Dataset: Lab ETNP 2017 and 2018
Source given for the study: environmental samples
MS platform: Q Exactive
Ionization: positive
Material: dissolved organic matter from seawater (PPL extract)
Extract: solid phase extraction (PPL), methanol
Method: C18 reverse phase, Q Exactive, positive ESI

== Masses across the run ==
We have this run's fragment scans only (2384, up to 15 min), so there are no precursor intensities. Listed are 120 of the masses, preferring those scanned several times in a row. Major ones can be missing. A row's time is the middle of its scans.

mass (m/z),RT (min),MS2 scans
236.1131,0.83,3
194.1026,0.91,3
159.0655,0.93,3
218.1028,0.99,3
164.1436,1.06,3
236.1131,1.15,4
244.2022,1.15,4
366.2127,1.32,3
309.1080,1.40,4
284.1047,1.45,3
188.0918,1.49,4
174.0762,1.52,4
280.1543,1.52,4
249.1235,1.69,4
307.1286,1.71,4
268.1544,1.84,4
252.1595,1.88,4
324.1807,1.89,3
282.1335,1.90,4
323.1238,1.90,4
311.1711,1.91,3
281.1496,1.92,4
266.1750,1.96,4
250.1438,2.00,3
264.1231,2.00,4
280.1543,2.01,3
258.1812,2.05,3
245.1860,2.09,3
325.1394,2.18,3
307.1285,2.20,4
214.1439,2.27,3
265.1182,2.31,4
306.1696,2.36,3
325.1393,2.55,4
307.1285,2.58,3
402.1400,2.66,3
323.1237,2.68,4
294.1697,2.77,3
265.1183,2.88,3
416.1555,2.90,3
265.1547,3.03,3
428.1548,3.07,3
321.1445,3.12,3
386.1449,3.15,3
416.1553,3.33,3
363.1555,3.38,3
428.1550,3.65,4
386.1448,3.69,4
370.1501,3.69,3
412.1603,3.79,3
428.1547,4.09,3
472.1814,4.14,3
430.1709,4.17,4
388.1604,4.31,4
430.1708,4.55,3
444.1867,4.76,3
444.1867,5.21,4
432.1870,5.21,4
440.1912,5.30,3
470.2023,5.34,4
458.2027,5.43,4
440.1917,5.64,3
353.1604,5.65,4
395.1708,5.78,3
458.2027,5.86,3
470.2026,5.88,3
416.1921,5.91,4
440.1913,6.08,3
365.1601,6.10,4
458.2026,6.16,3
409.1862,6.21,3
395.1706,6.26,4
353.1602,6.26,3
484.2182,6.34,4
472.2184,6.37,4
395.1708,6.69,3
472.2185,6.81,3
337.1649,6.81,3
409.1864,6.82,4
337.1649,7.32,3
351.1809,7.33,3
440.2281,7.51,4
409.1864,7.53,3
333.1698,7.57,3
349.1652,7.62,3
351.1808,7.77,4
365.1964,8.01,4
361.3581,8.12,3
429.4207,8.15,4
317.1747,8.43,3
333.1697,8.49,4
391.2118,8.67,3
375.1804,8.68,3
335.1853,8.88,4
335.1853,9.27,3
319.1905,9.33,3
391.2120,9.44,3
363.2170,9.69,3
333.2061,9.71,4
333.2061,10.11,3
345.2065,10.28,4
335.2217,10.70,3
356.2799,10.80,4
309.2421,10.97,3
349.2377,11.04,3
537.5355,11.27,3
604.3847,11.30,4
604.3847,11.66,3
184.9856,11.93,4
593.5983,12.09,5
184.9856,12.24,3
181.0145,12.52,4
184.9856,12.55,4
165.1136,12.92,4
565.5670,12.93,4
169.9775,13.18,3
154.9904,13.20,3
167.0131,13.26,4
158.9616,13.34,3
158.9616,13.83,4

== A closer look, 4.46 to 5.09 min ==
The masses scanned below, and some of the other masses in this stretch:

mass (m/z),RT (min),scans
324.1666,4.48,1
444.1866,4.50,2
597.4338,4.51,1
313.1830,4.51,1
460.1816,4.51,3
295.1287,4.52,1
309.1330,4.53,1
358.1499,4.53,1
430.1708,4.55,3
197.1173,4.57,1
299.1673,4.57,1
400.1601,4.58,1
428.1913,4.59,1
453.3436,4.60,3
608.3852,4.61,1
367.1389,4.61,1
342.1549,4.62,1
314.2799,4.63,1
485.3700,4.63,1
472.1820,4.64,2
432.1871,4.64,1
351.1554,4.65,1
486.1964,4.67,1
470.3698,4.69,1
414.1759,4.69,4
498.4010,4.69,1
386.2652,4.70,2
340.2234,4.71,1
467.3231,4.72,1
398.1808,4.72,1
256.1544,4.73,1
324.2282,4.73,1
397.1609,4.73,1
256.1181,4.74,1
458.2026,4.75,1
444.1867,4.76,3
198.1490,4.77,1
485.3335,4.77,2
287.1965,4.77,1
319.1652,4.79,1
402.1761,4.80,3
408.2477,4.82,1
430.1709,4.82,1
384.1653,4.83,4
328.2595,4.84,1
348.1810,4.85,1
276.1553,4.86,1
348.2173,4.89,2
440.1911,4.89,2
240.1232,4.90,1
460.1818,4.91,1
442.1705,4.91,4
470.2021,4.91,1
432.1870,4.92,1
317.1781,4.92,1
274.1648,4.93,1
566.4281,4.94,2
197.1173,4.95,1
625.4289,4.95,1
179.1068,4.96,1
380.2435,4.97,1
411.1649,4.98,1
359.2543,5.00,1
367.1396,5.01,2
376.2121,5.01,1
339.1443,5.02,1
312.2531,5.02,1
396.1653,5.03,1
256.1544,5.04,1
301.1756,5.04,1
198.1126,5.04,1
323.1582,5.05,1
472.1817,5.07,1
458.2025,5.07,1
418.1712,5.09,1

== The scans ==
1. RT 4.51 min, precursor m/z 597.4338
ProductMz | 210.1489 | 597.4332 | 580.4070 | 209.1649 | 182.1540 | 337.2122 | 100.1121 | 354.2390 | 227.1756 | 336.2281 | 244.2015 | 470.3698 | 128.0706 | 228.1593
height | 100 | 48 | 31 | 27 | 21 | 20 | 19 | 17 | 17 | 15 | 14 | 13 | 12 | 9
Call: C30H57N6O6+; most likely C30H56N6O6 as [M+H]+. No structure assigned. (p = 0.95).
Peak formulas, by exact mass:
  m/z 597.4332 C30H57N6O6+ (precursor)
  m/z 580.4070 C30H54N5O6+ (loss of NH3)
  m/z 470.3698 C24H48N5O4+ (loss of C6H9NO2)
  m/z 354.2390 C18H32N3O4+
  m/z 337.2122 C18H29N2O4+
  m/z 336.2281 C18H30N3O3+
  m/z 244.2015 C12H26N3O2+
  m/z 228.1593 C12H22NO3+
  m/z 227.1756 C12H23N2O2+
  m/z 210.1489 C12H20NO2+
  m/z 209.1649 C12H21N2O+
  m/z 182.1540 C11H20NO+
  m/z 128.0706 C6H10NO2+
  m/z 100.1121 C6H14N+
Candidates for C30H56N6O6 [M+H]+, with the chance of each:
  0.14 NC(=O)CCCCC(=O)NCCCCCCNC(=O)CCCCC(=O)NCCCCCCNC(=O)CCCCC(N)=O (in silico)
  0.86 other

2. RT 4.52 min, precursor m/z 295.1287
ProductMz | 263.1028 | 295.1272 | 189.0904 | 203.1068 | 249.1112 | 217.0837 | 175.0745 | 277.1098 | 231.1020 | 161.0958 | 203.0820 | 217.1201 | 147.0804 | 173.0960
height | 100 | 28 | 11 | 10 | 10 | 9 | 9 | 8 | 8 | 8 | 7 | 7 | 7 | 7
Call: Tentative composition C14H19N2O5+. (p = 0.57).
Peak formulas, by exact mass:
  m/z 295.1272 C14H19N2O5+ (precursor)
  m/z 263.1028 C13H15N2O4+ (loss of CH4O)
  m/z 203.1068 C13H15O2+ (loss of CH4N2O3)
  m/z 203.0820 C11H11N2O2+ (loss of C3H8O3)
  m/z 189.0904 C12H13O2+ (loss of C2H6N2O3)
  m/z 175.0745 C11H11O2+ (loss of C3H8N2O3)
  m/z 173.0960 C12H13O+ (loss of C2H6N2O4)
  m/z 161.0958 C11H13O+ (loss of C3H6N2O4)
  m/z 147.0804 C10H11O+ (loss of C4H8N2O4)

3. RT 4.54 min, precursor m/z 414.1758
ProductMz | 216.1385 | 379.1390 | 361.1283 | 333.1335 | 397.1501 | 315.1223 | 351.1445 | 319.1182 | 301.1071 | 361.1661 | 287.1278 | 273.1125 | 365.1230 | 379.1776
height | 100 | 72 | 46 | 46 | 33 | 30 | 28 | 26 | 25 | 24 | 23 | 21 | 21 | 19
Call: The ion is C19H28NO9+. (p = 1.00).
Peak formulas, by exact mass:
  m/z 397.1501 C19H25O9+ (loss of NH3)
  m/z 379.1390 C19H23O8+ (loss of H2O + NH3)
  m/z 365.1230 C18H21O8+
  m/z 361.1283 C19H21O7+ (loss of 2 H2O + NH3)
  m/z 351.1445 C18H23O7+ (loss of CH5NO2)
  m/z 333.1335 C18H21O6+
  m/z 319.1182 C17H19O6+
  m/z 315.1223 C18H19O5+
  m/z 301.1071 C17H17O5+
  m/z 287.1278 C17H19O4+
  m/z 273.1125 C16H17O4+
  m/z 216.1385 C14H18NO+ (loss of C5H10O8)

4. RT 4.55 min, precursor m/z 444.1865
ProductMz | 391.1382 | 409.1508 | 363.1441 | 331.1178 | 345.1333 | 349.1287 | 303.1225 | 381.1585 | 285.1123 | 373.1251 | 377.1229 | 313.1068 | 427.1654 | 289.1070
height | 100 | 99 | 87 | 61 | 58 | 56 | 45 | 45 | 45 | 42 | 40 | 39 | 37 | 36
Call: C20H30NO10+; most likely C20H26O10 as [M+NH4]+. No structure assigned. (p = 0.97).
Peak formulas, by exact mass:
  m/z 409.1508 C20H25O9+ (loss of H2O + NH3)
  m/z 391.1382 C20H23O8+ (loss of 2 H2O + NH3)
  m/z 377.1229 C19H21O8+
  m/z 363.1441 C19H23O7+
  m/z 349.1287 C18H21O7+
  m/z 345.1333 C19H21O6+
  m/z 331.1178 C18H19O6+
  m/z 313.1068 C18H17O5+
  m/z 303.1225 C17H19O5+
  m/z 285.1123 C17H17O4+

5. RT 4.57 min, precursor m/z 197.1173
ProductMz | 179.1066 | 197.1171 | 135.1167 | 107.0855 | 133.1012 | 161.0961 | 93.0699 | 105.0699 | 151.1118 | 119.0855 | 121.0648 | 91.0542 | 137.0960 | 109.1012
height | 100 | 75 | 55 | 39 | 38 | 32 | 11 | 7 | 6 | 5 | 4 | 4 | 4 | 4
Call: Loliolide, C11H16O3, [M+H]+, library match (level 2). SMILES CC1(C)CC(O)CC2(C)OC(=O)C=C12 Stereochemistry is not determined.
Peak formulas, by exact mass:
  m/z 197.1171 C11H17O3+ (precursor)
  m/z 179.1066 C11H15O2+ (loss of H2O)
  m/z 161.0961 C11H13O+ (loss of 2 H2O)
  m/z 151.1118 C10H15O+ (loss of CH2O2)
  m/z 137.0960 C9H13O+ (loss of C2H4O2)
  m/z 135.1167 C10H15+ (loss of CH2O3)
  m/z 133.1012 C10H13+ (loss of CH2O2 + H2O)
  m/z 121.0648 C8H9O+ (loss of C3H8O2)
  m/z 119.0855 C9H11+ (loss of C2H6O3)
  m/z 109.1012 C8H13+ (loss of C3H4O3)
  m/z 107.0855 C8H11+ (loss of C3H6O3)
  m/z 105.0699 C8H9+ (loss of C3H8O3)
  m/z 93.0699 C7H9+ (loss of C4H8O3)
  m/z 91.0542 C7H7+ (loss of C4H10O3)

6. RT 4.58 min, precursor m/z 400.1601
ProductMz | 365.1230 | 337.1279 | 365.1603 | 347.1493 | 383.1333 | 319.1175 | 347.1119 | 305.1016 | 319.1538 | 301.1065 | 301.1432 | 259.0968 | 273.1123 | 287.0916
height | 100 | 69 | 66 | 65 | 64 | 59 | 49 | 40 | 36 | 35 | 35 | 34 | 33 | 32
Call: C18H26NO9+; most likely C18H22O9 as [M+NH4]+. No structure assigned. (p = 0.99).
Peak formulas, by exact mass:
  m/z 383.1333 C18H23O9+ (loss of NH3)
  m/z 365.1230 C18H21O8+ (loss of H2O + NH3)
  m/z 347.1119 C18H19O7+ (loss of 2 H2O + NH3)
  m/z 337.1279 C17H21O7+ (loss of CH5NO2)
  m/z 319.1175 C17H19O6+
  m/z 305.1016 C16H17O6+
  m/z 301.1065 C17H17O5+
  m/z 287.0916 C16H15O5+
  m/z 273.1123 C16H17O4+
  m/z 259.0968 C15H15O4+

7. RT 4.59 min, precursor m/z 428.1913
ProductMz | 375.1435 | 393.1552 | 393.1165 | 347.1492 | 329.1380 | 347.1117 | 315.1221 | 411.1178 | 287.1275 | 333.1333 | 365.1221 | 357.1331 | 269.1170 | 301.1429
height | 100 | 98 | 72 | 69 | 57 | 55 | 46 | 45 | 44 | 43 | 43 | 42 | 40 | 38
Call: C20H30NO9+; most likely C20H26O9 as [M+NH4]+. No structure assigned. (p = 0.98).
Peak formulas, by exact mass:
  m/z 393.1552 C20H25O8+ (loss of H2O + NH3)
  m/z 375.1435 C20H23O7+ (loss of 2 H2O + NH3)
  m/z 365.1221 C18H21O8+
  m/z 357.1331 C20H21O6+
  m/z 347.1492 C19H23O6+
  m/z 347.1117 C18H19O7+
  m/z 333.1333 C18H21O6+
  m/z 329.1380 C19H21O5+
  m/z 315.1221 C18H19O5+
  m/z 301.1429 C18H21O4+
  m/z 287.1275 C17H19O4+
  m/z 269.1170 C17H17O3+

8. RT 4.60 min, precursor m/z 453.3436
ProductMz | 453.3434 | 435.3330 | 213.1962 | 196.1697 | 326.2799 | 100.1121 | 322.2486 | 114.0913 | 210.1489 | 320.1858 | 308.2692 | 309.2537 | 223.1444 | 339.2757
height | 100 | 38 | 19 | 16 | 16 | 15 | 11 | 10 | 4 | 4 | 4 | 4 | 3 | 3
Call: C24H45N4O4+; most likely C24H44N4O4 as [M+H]+. No structure assigned. (p = 0.97).
Peak formulas, by exact mass:
  m/z 453.3434 C24H45N4O4+ (precursor)
  m/z 435.3330 C24H43N4O3+ (loss of H2O)
  m/z 339.2757 C18H35N4O2+ (loss of C6H10O2)
  m/z 326.2799 C18H36N3O2+ (loss of C6H9NO2)
  m/z 322.2486 C18H32N3O2+ (loss of C6H13NO2)
  m/z 309.2537 C18H33N2O2+ (loss of C6H12N2O2)
  m/z 308.2692 C18H34N3O+ (loss of C6H11NO3)
  m/z 223.1444 C12H19N2O2+
  m/z 213.1962 C12H25N2O+
  m/z 210.1489 C12H20NO2+
  m/z 196.1697 C12H22NO+
  m/z 114.0913 C6H12NO+
  m/z 100.1121 C6H14N+
Candidates for C24H44N4O4 [M+H]+, with the chance of each:
  0.09 O=C1CCCCCNC(=O)CCCCCNC(=O)CCCCC(=O)NCCCCCCN1 (in silico)
  0.08 O=C1CCCCC(=O)NCCCCCCNC(=O)CCCCC(=O)NCCCCCCN1
  0.06 O=C1CCCCCNC(=O)CCCCCNC(=O)CCCCCNC(=O)CCCCCN1
  0.77 other

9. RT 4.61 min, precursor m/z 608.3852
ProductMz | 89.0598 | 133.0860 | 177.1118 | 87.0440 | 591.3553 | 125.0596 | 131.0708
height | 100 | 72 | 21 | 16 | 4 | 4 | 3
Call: [M+NH4]+ of C26H54O14: HO-PEG13-OH, OCCOCCOCCOCCOCCOCCOCCOCCOCCOCCOCCOCCOCCO. (p = 0.94).
Peak formulas, by exact mass:
  m/z 177.1118 C8H17O4+ (*CCOCCOCCOCCO)
  m/z 133.0860 C6H13O3+ (*CCOCCOCCO)
  m/z 125.0596 C7H9O2+
  m/z 89.0598 C4H9O2+ (*CCOCCO)
  m/z 87.0440 C4H7O2+
Candidates for C26H54O14 [M+NH4]+, with the chance of each:
  0.94 HO-PEG13-OH, OCCOCCOCCOCCOCCOCCOCCOCCOCCOCCOCCOCCOCCO
  0.06 other

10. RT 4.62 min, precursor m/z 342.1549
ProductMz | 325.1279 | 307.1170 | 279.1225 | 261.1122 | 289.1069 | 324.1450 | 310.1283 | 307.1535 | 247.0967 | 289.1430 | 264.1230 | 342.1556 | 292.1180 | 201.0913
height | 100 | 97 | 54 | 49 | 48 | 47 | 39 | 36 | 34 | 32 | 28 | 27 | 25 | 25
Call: The ion is C16H24NO7+. (p = 1.00).
Peak formulas, by exact mass:
  m/z 342.1556 C16H24NO7+ (precursor)
  m/z 325.1279 C16H21O7+ (loss of NH3)
  m/z 324.1450 C16H22NO6+ (loss of H2O)
  m/z 310.1283 C15H20NO6+ (loss of CH4O)
  m/z 307.1170 C16H19O6+ (loss of H2O + NH3)
  m/z 292.1180 C15H18NO5+
  m/z 289.1069 C16H17O5+ (loss of 2 H2O + NH3)
  m/z 279.1225 C15H19O5+ (loss of CH5NO2)
  m/z 264.1230 C14H18NO4+ (loss of C2H6O3)
  m/z 261.1122 C15H17O4+
  m/z 247.0967 C14H15O4+
  m/z 201.0913 C13H13O2+

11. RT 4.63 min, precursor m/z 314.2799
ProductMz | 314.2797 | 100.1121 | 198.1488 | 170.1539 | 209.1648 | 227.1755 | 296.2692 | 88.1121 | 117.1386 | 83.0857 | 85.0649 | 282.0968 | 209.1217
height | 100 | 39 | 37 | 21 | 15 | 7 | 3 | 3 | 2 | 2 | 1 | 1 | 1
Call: C17H36N3O2+; most likely C17H35N3O2 as [M+H]+. No structure assigned. (p = 0.98).
Peak formulas, by exact mass:
  m/z 314.2797 C17H36N3O2+ (precursor)
  m/z 296.2692 C17H34N3O+ (loss of H2O)
  m/z 227.1755 C12H23N2O2+ (loss of C5H13N)
  m/z 198.1488 C11H20NO2+ (loss of C6H16N2)
  m/z 170.1539 C10H20NO+ (loss of C7H16N2O)
  m/z 117.1386 C6H17N2+ (loss of C11H19NO2)
  m/z 100.1121 C6H14N+
  m/z 88.1121 C5H14N+
  m/z 83.0857 C6H11+
Candidates for C17H35N3O2 [M+H]+, with the chance of each:
  0.20 CCCCCNC(=O)CCCCC(=O)NCCCCCCN (in silico)
  0.80 other

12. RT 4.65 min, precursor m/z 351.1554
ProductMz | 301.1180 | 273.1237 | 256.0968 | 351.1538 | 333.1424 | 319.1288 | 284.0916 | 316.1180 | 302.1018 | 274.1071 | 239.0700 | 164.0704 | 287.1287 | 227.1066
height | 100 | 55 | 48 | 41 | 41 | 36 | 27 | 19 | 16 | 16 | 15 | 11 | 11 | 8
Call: C17H23N2O6+; most likely C17H22N2O6 as [M+H]+. No structure assigned. (p = 0.72).
Peak formulas, by exact mass:
  m/z 351.1538 C17H23N2O6+ (precursor)
  m/z 319.1288 C16H19N2O5+ (loss of CH4O)
  m/z 316.1180 C17H18NO5+ (loss of H2O + NH3)
  m/z 302.1018 C16H16NO5+
  m/z 301.1180 C16H17N2O4+
  m/z 284.0916 C16H14NO4+
  m/z 274.1071 C15H16NO4+ (loss of C2H7NO2)
  m/z 273.1237 C15H17N2O3+ (loss of C2H6O3)
  m/z 256.0968 C15H14NO3+
  m/z 239.0700 C15H11O3+
  m/z 227.1066 C15H15O2+ (loss of C2H8N2O4)
  m/z 164.0704 C9H10NO2+ (loss of C8H13NO4)

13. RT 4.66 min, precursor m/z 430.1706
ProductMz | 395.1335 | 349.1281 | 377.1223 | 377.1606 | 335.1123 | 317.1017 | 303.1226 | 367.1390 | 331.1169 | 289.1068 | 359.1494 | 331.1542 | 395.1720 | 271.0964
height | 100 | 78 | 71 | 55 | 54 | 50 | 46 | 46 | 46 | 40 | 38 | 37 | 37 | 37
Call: C19H28NO10+; most likely C19H24O10 as [M+NH4]+. No structure assigned. (p = 0.97).
Peak formulas, by exact mass:
  m/z 395.1335 C19H23O9+ (loss of H2O + NH3)
  m/z 377.1223 C19H21O8+ (loss of 2 H2O + NH3)
  m/z 367.1390 C18H23O8+ (loss of CH5NO2)
  m/z 349.1281 C18H21O7+
  m/z 335.1123 C17H19O7+
  m/z 331.1169 C18H19O6+
  m/z 317.1017 C17H17O6+
  m/z 303.1226 C17H19O5+
  m/z 289.1068 C16H17O5+
  m/z 271.0964 C16H15O4+

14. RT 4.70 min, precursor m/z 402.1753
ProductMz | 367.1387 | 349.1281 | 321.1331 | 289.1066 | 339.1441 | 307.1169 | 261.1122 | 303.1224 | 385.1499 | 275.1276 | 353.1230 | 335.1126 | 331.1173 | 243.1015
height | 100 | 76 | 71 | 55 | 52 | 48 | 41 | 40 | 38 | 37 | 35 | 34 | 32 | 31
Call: C18H28NO9+; most likely C18H24O9 as [M+NH4]+. No structure assigned. (p = 1.00).
Peak formulas, by exact mass:
  m/z 385.1499 C18H25O9+ (loss of NH3)
  m/z 367.1387 C18H23O8+ (loss of H2O + NH3)
  m/z 353.1230 C17H21O8+
  m/z 349.1281 C18H21O7+ (loss of 2 H2O + NH3)
  m/z 339.1441 C17H23O7+ (loss of CH5NO2)
  m/z 335.1126 C17H19O7+
  m/z 331.1173 C18H19O6+
  m/z 321.1331 C17H21O6+
  m/z 307.1169 C16H19O6+
  m/z 303.1224 C17H19O5+
  m/z 289.1066 C16H17O5+
  m/z 275.1276 C16H19O4+
  m/z 261.1122 C15H17O4+
  m/z 243.1015 C15H15O3+

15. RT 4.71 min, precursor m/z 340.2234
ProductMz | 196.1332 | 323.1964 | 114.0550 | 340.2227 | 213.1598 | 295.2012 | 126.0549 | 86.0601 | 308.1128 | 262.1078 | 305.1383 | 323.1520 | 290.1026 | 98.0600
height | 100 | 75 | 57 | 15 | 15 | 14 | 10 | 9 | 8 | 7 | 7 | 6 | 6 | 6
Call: Tentative composition C17H30N3O4+. (p = 0.85).
Peak formulas, by exact mass:
  m/z 340.2227 C17H30N3O4+ (precursor)
  m/z 323.1964 C17H27N2O4+ (loss of NH3)
  m/z 295.2012 C16H27N2O3+ (loss of CH3NO)
  m/z 213.1598 C11H21N2O2+ (loss of C6H9NO2)
  m/z 196.1332 C11H18NO2+ (loss of C6H12N2O2)
  m/z 126.0549 C6H8NO2+
  m/z 114.0550 C5H8NO2+
  m/z 98.0600 C5H8NO+
  m/z 86.0601 C4H8NO+

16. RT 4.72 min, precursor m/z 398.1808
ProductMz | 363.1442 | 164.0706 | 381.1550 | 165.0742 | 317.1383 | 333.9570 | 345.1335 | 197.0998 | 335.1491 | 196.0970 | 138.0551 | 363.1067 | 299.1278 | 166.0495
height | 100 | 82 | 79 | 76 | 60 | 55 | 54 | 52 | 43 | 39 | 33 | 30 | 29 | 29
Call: The ion is C19H28NO8+. (p = 1.00).
Peak formulas, by exact mass:
  m/z 381.1550 C19H25O8+ (loss of NH3)
  m/z 363.1442 C19H23O7+ (loss of H2O + NH3)
  m/z 345.1335 C19H21O6+ (loss of 2 H2O + NH3)
  m/z 335.1491 C18H23O6+ (loss of CH5NO2)
  m/z 317.1383 C18H21O5+
  m/z 299.1278 C18H19O4+
  m/z 196.0970 C10H14NO3+
  m/z 166.0495 C8H8NO3+
  m/z 164.0706 C9H10NO2+

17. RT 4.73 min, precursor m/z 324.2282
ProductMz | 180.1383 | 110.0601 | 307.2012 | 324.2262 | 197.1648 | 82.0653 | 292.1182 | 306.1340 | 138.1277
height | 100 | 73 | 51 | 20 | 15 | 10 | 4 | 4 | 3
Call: The ion is C17H30N3O3+. (p = 0.97).
Peak formulas, by exact mass:
  m/z 324.2262 C17H30N3O3+ (precursor)
  m/z 307.2012 C17H27N2O3+ (loss of NH3)
  m/z 197.1648 C11H21N2O+ (loss of C6H9NO2)
  m/z 180.1383 C11H18NO+ (loss of C6H12N2O2)
  m/z 110.0601 C6H8NO+
  m/z 82.0653 C5H8N+

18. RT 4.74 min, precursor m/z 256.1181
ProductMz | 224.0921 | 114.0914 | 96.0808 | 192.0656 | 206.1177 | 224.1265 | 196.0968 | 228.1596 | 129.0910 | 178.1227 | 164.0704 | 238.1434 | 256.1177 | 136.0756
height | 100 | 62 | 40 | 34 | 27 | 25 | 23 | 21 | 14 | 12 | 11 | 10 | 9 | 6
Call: C12H18NO5+; most likely C12H17NO5 as [M+H]+. No structure assigned. (p = 0.93).
Peak formulas, by exact mass:
  m/z 256.1177 C12H18NO5+ (precursor)
  m/z 224.0921 C11H14NO4+ (loss of CH4O)
  m/z 196.0968 C10H14NO3+ (loss of C2H4O2)
  m/z 192.0656 C10H10NO3+
  m/z 178.1227 C11H16NO+ (loss of CH2O4)
  m/z 164.0704 C9H10NO2+ (loss of C3H8O3)
  m/z 136.0756 C8H10NO+ (loss of C4H8O4)
  m/z 129.0910 C7H13O2+ (loss of C5H5NO3)
  m/z 114.0914 C6H12NO+ (loss of C6H6O4)
  m/z 96.0808 C6H10N+ (loss of C6H8O5)

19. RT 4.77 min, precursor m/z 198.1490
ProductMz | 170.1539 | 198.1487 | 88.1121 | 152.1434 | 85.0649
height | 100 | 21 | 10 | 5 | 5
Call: The ion is C11H20NO2+. (p = 1.00).
Peak formulas, by exact mass:
  m/z 198.1487 C11H20NO2+ (precursor)
  m/z 170.1539 C10H20NO+ (loss of CO)
  m/z 152.1434 C10H18N+ (loss of CH2O2)
  m/z 88.1121 C5H14N+ (loss of C6H6O2)
  m/z 85.0649 C5H9O+ (loss of C6H11NO)

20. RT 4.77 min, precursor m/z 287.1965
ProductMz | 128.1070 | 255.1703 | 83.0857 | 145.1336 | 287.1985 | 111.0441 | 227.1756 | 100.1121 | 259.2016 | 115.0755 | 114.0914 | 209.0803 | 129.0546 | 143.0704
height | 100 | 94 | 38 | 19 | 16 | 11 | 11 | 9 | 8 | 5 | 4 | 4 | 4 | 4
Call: The ion is C14H27N2O4+. (p = 1.00).
Peak formulas, by exact mass:
  m/z 287.1985 C14H27N2O4+ (precursor)
  m/z 259.2016 C13H27N2O3+ (loss of CO)
  m/z 255.1703 C13H23N2O3+ (loss of CH4O)
  m/z 227.1756 C12H23N2O2+ (loss of C2H4O2)
  m/z 145.1336 C7H17N2O+ (loss of C7H10O3)
  m/z 128.1070 C7H14NO+ (loss of C7H13NO3)
  m/z 115.0755 C6H11O2+ (loss of C8H16N2O2)
  m/z 114.0914 C6H12NO+ (loss of C8H15NO3)
  m/z 111.0441 C6H7O2+ (loss of C8H20N2O2)
  m/z 100.1121 C6H14N+ (loss of C8H13NO4)
  m/z 83.0857 C6H11+

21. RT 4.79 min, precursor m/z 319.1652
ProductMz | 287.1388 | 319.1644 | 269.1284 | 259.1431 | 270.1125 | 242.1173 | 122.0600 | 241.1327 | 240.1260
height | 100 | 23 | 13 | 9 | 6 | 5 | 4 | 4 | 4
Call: C17H23N2O4+; most likely C17H22N2O4 as [M+H]+. No structure assigned. (p = 0.85).
Peak formulas, by exact mass:
  m/z 319.1644 C17H23N2O4+ (precursor)
  m/z 287.1388 C16H19N2O3+ (loss of CH4O)
  m/z 270.1125 C16H16NO3+
  m/z 269.1284 C16H17N2O2+
  m/z 242.1173 C15H16NO2+ (loss of C2H7NO2)
  m/z 241.1327 C15H17N2O+ (loss of C2H6O3)
  m/z 122.0600 C7H8NO+ (loss of C10H15NO3)

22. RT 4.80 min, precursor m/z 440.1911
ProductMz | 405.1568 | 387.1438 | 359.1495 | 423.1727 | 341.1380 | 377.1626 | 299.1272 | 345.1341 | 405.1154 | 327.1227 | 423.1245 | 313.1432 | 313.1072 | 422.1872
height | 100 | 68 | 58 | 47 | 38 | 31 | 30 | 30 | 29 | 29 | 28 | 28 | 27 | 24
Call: C21H30NO9+; most likely C21H26O9 as [M+NH4]+. No structure assigned. (p = 0.93).
Peak formulas, by exact mass:
  m/z 387.1438 C21H23O7+ (loss of 2 H2O + NH3)
  m/z 359.1495 C20H23O6+
  m/z 345.1341 C19H21O6+
  m/z 341.1380 C20H21O5+
  m/z 327.1227 C19H19O5+
  m/z 313.1432 C19H21O4+
  m/z 313.1072 C18H17O5+
  m/z 299.1272 C18H19O4+

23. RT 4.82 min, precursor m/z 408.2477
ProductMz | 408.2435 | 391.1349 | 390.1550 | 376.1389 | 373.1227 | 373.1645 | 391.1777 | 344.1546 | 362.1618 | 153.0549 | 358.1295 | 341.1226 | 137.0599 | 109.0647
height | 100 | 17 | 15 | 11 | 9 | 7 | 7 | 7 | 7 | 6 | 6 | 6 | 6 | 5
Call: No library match. Formula: undetermined. Fragments with one fitting formula: 153.0549 C8H9O3+, 109.0647 C7H9O+.

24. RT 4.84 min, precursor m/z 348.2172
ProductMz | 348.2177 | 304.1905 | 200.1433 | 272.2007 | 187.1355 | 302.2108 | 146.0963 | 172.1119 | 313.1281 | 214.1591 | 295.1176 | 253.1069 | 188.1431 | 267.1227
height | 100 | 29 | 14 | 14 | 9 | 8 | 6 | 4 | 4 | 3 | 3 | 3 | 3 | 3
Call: C20H30NO4+; most likely C20H29NO4 as [M+H]+. No structure assigned. (p = 0.71).
Peak formulas, by exact mass:
  m/z 348.2177 C20H30NO4+ (precursor)
  m/z 304.1905 C18H26NO3+ (loss of C2H4O)
  m/z 302.2108 C19H28NO2+ (loss of CH2O2)
  m/z 272.2007 C18H26NO+ (loss of C2H4O3)
  m/z 214.1591 C15H20N+ (loss of C5H10O4)
  m/z 200.1433 C14H18N+ (loss of C6H12O4)
  m/z 188.1431 C13H18N+ (loss of C7H12O4)
  m/z 187.1355 C13H17N+•
  m/z 172.1119 C12H14N+ (loss of C8H16O4)
  m/z 146.0963 C10H12N+

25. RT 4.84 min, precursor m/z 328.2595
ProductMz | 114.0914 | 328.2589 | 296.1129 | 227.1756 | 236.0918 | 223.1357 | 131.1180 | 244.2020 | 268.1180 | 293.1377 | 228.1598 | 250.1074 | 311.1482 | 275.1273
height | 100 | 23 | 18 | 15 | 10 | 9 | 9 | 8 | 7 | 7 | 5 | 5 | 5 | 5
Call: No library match. Formula candidates: C17H34N3O3+ 0.81. If right, neutral C17H33N3O3, [M+H]+. Assuming C17H34N3O3+: peaks explained: 244.2020 C12H26N3O2+, 228.1598 C12H22NO3+, 227.1756 C12H23N2O2+, 131.1180 C6H15N2O+, 114.0914 C6H12NO+.

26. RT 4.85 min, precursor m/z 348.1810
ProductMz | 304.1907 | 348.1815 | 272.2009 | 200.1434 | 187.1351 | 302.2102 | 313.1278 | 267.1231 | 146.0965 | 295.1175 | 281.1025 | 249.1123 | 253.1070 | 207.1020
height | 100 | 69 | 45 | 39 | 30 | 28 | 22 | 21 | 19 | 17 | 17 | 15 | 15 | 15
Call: Tentative composition C19H26NO5+. A better scan would help confirm this. (p = 0.78).
Peak formulas, by exact mass:
  m/z 348.1815 C19H26NO5+ (precursor)
  m/z 304.1907 C18H26NO3+ (loss of CO2)
  m/z 267.1231 C14H19O5+ (loss of C5H7N)
  m/z 253.1070 C13H17O5+ (loss of C6H9N)
  m/z 249.1123 C14H17O4+ (loss of C5H9NO)
  m/z 207.1020 C12H15O3+ (loss of C7H11NO2)
  m/z 200.1434 C14H18N+ (loss of C5H8O5)
  m/z 187.1351 C13H17N+•
  m/z 146.0965 C10H12N+
Candidates for C19H25NO5 [M+H]+, with the chance of each:
  0.08 Nigrosporapyrone B, CC1C=CC2C(O)CCCC2C1c1cc(NCCO)c(C=O)c(=O)o1
  0.03 Nigrosporapyrone C, CC1C=CC2CC(O)CCC2C1c1cc(NCCO)c(C=O)c(=O)o1
  0.89 other

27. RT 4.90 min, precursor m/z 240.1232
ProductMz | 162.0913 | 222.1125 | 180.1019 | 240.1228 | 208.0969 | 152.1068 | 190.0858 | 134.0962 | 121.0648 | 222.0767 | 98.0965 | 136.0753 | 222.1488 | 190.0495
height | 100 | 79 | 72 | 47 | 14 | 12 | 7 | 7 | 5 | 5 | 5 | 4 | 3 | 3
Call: The ion is C12H18NO4+. Possibly formed in the source. (p = 1.00).
Peak formulas, by exact mass:
  m/z 240.1228 C12H18NO4+ (precursor)
  m/z 222.1125 C12H16NO3+ (loss of H2O)
  m/z 208.0969 C11H14NO3+ (loss of CH4O)
  m/z 190.0858 C11H12NO2+
  m/z 180.1019 C10H14NO2+ (loss of C2H4O2)
  m/z 162.0913 C10H12NO+ (loss of C2H6O3)
  m/z 152.1068 C9H14NO+ (loss of C3H4O3)
  m/z 136.0753 C8H10NO+ (loss of C4H8O3)
  m/z 134.0962 C9H12N+ (loss of C3H6O4)
  m/z 121.0648 C8H9O+ (loss of C4H9NO3)
  m/z 98.0965 C6H12N+ (loss of C6H6O4)

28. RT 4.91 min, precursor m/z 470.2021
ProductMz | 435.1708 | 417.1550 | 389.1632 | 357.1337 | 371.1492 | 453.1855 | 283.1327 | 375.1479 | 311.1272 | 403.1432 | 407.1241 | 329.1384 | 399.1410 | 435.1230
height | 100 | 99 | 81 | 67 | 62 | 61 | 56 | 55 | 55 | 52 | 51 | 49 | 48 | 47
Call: C22H32NO10+; most likely C22H28O10 as [M+NH4]+. No structure assigned. A better scan would help confirm this. (p = 0.92).
Peak formulas, by exact mass:
  m/z 417.1550 C22H25O8+ (loss of 2 H2O + NH3)
  m/z 371.1492 C21H23O6+
  m/z 357.1337 C20H21O6+
  m/z 329.1384 C19H21O5+
  m/z 311.1272 C19H19O4+

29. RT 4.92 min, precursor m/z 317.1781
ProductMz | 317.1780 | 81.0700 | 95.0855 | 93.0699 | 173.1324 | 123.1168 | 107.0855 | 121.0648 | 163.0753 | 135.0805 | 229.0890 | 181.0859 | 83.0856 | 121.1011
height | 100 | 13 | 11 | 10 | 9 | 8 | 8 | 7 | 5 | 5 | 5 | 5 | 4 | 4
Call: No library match. Formula candidates: C16H29O4S+ 0.50. If right, neutral C16H28O4S, [M+H]+. Assuming C16H29O4S+: peaks explained: 229.0890 C11H17O3S+, 181.0859 C10H13O3+, 173.1324 C13H17+, 163.0753 C10H11O2+, 135.0805 C9H11O+, 123.1168 C9H15+, 121.1011 C9H13+, 121.0648 C8H9O+, 107.0855 C8H11+, 95.0855 C7H11+, 93.0699 C7H9+, 83.0856 C6H11+, 81.0700 C6H9+.

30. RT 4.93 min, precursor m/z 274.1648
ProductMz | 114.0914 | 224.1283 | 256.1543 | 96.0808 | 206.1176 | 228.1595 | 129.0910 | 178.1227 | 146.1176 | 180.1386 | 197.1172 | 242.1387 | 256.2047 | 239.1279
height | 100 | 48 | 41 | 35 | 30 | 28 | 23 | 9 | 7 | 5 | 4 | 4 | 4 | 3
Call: Tentatively 6-[(6-methoxy-6-oxohexyl)amino]-6-oxohexanoic acid, COC(=O)CCCCCNC(=O)CCCCC(=O)O (C13H23NO5, [M+H]+). (p = 0.67).
Peak formulas, by exact mass:
  m/z 256.1543 C13H22NO4+ (loss of H2O)
  m/z 228.1595 C12H22NO3+ (loss of CH2O2)
  m/z 224.1283 C12H18NO3+
  m/z 206.1176 C12H16NO2+
  m/z 180.1386 C11H18NO+ (loss of C2H6O4)
  m/z 178.1227 C11H16NO+
  m/z 146.1176 C7H16NO2+ (loss of C6H8O3)
  m/z 129.0910 C7H13O2+ (loss of C6H11NO3)
  m/z 114.0914 C6H12NO+ (loss of C7H12O4)
  m/z 96.0808 C6H10N+ (loss of C7H14O5)
Candidates for C13H23NO5 [M+H]+, with the chance of each:
  0.67 6-[(6-methoxy-6-oxohexyl)amino]-6-oxohexanoic acid, COC(=O)CCCCCNC(=O)CCCCC(=O)O
  0.33 other

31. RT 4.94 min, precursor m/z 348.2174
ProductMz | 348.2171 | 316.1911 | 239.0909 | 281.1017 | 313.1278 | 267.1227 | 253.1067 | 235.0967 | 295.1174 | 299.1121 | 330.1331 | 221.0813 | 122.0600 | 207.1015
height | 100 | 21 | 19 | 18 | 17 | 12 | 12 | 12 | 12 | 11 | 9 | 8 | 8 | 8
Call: Tentative composition C20H30NO4+.

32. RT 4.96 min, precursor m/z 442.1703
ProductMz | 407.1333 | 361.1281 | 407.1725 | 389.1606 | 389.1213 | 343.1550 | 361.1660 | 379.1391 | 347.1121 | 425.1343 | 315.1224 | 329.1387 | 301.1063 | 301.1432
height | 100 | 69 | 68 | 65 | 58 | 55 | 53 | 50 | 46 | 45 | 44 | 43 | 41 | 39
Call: C20H28NO10+; most likely C20H24O10 as [M+NH4]+. No structure assigned. (p = 0.96).
Peak formulas, by exact mass:
  m/z 407.1333 C20H23O9+ (loss of H2O + NH3)
  m/z 379.1391 C19H23O8+ (loss of CH5NO2)
  m/z 361.1281 C19H21O7+
  m/z 347.1121 C18H19O7+
  m/z 329.1387 C19H21O5+
  m/z 315.1224 C18H19O5+
  m/z 301.1432 C18H21O4+ (loss of C2H7NO6)
  m/z 301.1063 C17H17O5+

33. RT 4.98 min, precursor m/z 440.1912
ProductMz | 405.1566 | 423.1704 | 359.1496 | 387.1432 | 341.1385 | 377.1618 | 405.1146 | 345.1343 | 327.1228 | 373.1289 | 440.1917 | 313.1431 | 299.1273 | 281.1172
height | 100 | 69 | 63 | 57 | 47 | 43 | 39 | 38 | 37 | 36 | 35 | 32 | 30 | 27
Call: C21H30NO9+; most likely C21H26O9 as [M+NH4]+. No structure assigned. (p = 0.93).
Peak formulas, by exact mass:
  m/z 440.1917 C21H30NO9+ (precursor)
  m/z 387.1432 C21H23O7+ (loss of 2 H2O + NH3)
  m/z 373.1289 C20H21O7+
  m/z 359.1496 C20H23O6+
  m/z 345.1343 C19H21O6+
  m/z 341.1385 C20H21O5+
  m/z 327.1228 C19H19O5+
  m/z 313.1431 C19H21O4+
  m/z 299.1273 C18H19O4+
  m/z 281.1172 C18H17O3+

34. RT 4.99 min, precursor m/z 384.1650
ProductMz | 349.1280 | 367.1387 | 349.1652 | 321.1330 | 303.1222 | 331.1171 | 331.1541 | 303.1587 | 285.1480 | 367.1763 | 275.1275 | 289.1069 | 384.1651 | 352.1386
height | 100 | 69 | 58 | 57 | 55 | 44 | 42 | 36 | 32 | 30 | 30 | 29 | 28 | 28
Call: The ion is C18H26NO8+. (p = 1.00).
Peak formulas, by exact mass:
  m/z 384.1651 C18H26NO8+ (precursor)
  m/z 367.1387 C18H23O8+ (loss of NH3)
  m/z 352.1386 C17H22NO7+ (loss of CH4O)
  m/z 349.1280 C18H21O7+ (loss of H2O + NH3)
  m/z 331.1171 C18H19O6+ (loss of 2 H2O + NH3)
  m/z 321.1330 C17H21O6+ (loss of CH5NO2)
  m/z 303.1222 C17H19O5+
  m/z 289.1069 C16H17O5+
  m/z 275.1275 C16H19O4+ (loss of C2H7NO4)

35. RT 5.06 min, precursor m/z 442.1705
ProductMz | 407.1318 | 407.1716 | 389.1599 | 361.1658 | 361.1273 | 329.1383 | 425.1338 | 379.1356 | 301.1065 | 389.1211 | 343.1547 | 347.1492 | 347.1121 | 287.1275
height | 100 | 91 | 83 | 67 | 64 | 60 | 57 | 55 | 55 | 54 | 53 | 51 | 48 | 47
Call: C20H28NO10+; most likely C20H24O10 as [M+NH4]+. No structure assigned. (p = 0.96).
Peak formulas, by exact mass:
  m/z 361.1273 C19H21O7+
  m/z 347.1492 C19H23O6+ (loss of CH5NO4)
  m/z 347.1121 C18H19O7+
  m/z 329.1383 C19H21O5+
  m/z 301.1065 C17H17O5+
  m/z 287.1275 C17H19O4+ (loss of C3H9NO6)

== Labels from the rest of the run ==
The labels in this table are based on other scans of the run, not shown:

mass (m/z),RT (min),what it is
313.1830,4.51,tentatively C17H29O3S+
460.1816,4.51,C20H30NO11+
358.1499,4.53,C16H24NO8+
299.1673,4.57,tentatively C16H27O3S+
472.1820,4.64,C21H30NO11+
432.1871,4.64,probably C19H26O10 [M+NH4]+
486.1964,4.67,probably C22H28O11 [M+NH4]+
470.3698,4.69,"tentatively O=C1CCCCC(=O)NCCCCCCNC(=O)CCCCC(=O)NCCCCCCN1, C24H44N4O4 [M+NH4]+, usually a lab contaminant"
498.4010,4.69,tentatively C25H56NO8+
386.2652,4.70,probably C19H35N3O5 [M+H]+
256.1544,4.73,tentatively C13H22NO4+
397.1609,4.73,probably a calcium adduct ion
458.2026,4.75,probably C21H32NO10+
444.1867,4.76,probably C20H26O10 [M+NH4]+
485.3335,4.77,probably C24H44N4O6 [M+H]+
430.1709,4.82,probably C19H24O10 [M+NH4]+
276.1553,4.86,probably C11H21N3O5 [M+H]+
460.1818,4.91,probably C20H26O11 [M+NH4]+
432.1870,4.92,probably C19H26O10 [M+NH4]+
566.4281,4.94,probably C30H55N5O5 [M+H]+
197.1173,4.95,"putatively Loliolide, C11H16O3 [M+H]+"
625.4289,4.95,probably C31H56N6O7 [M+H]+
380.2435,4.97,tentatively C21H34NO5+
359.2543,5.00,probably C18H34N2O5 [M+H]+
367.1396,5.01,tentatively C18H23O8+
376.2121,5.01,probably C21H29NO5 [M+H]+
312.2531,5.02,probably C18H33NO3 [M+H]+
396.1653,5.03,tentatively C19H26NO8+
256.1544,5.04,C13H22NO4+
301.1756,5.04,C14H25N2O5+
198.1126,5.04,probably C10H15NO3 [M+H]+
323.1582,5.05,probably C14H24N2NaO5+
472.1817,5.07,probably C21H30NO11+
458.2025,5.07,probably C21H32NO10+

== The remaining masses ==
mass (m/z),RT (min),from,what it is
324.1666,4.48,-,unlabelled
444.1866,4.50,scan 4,probably C20H26O10 [M+NH4]+
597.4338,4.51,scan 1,probably C30H56N6O6 [M+H]+
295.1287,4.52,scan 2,tentatively C14H19N2O5+
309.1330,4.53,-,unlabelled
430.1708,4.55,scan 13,probably C19H24O10 [M+NH4]+
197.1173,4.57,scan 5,"putatively Loliolide, C11H16O3 [M+H]+"
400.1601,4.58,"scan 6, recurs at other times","probably C18H22O9 [M+NH4]+ (perhaps background, or a peak's tail)"
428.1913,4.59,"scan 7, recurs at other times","probably C20H26O9 [M+NH4]+ (perhaps background, or a peak's tail)"
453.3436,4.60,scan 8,probably C24H44N4O4 [M+H]+
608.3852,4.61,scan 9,"HO-PEG13-OH, C26H54O14 [M+NH4]+, usually a lab contaminant"
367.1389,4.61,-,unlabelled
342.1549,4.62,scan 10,C16H24NO7+
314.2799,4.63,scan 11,probably C17H35N3O2 [M+H]+
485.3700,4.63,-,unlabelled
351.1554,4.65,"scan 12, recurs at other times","probably C17H22N2O6 [M+H]+ (perhaps background, or a peak's tail)"
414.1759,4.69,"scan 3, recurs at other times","C19H28NO9+ (perhaps background, or a peak's tail)"
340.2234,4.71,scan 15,tentatively C17H30N3O4+
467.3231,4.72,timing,probably [M+H-H2O]+ of the molecule that gives 485.3335 (C24H44N4O6)
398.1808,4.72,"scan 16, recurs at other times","C19H28NO8+ (perhaps background, or a peak's tail)"
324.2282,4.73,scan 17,C17H30N3O3+
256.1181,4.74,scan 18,probably C12H17NO5 [M+H]+
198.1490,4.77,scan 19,C11H20NO2+
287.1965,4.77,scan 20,C14H27N2O4+
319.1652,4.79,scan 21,probably C17H22N2O4 [M+H]+
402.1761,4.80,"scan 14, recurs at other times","probably C18H24O9 [M+NH4]+ (perhaps background, or a peak's tail)"
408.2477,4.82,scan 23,unlabelled
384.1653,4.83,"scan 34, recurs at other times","C18H26NO8+ (perhaps background, or a peak's tail)"
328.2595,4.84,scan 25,unlabelled
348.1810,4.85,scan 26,tentatively C19H26NO5+
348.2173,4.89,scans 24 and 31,probably C20H29NO4 [M+H]+
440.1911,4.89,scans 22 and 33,probably C21H26O9 [M+NH4]+
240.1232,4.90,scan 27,C12H18NO4+
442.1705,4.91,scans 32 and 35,probably C20H24O10 [M+NH4]+
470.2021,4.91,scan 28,probably C22H28O10 [M+NH4]+
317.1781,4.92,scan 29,unlabelled
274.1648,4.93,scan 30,"tentatively 6-[(6-methoxy-6-oxohexyl)amino]-6-oxohexanoic acid, C13H23NO5 [M+H]+, usually a lab contaminant"
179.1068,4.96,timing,probably [M+H-H2O]+ of the molecule that gives 197.1173 (putatively Loliolide)
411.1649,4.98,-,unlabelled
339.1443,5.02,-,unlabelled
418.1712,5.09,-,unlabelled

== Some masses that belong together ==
- At 4.77 min, 2 masses probably come from one molecule, C24H44N4O6: 485.3335 [M+H]+ and 467.3231 [M+H-H2O]+.
- At 4.95 min, 2 masses probably come from one molecule, putatively Loliolide (C11H16O3): 197.1173 [M+H]+ and 179.1068 [M+H-H2O]+.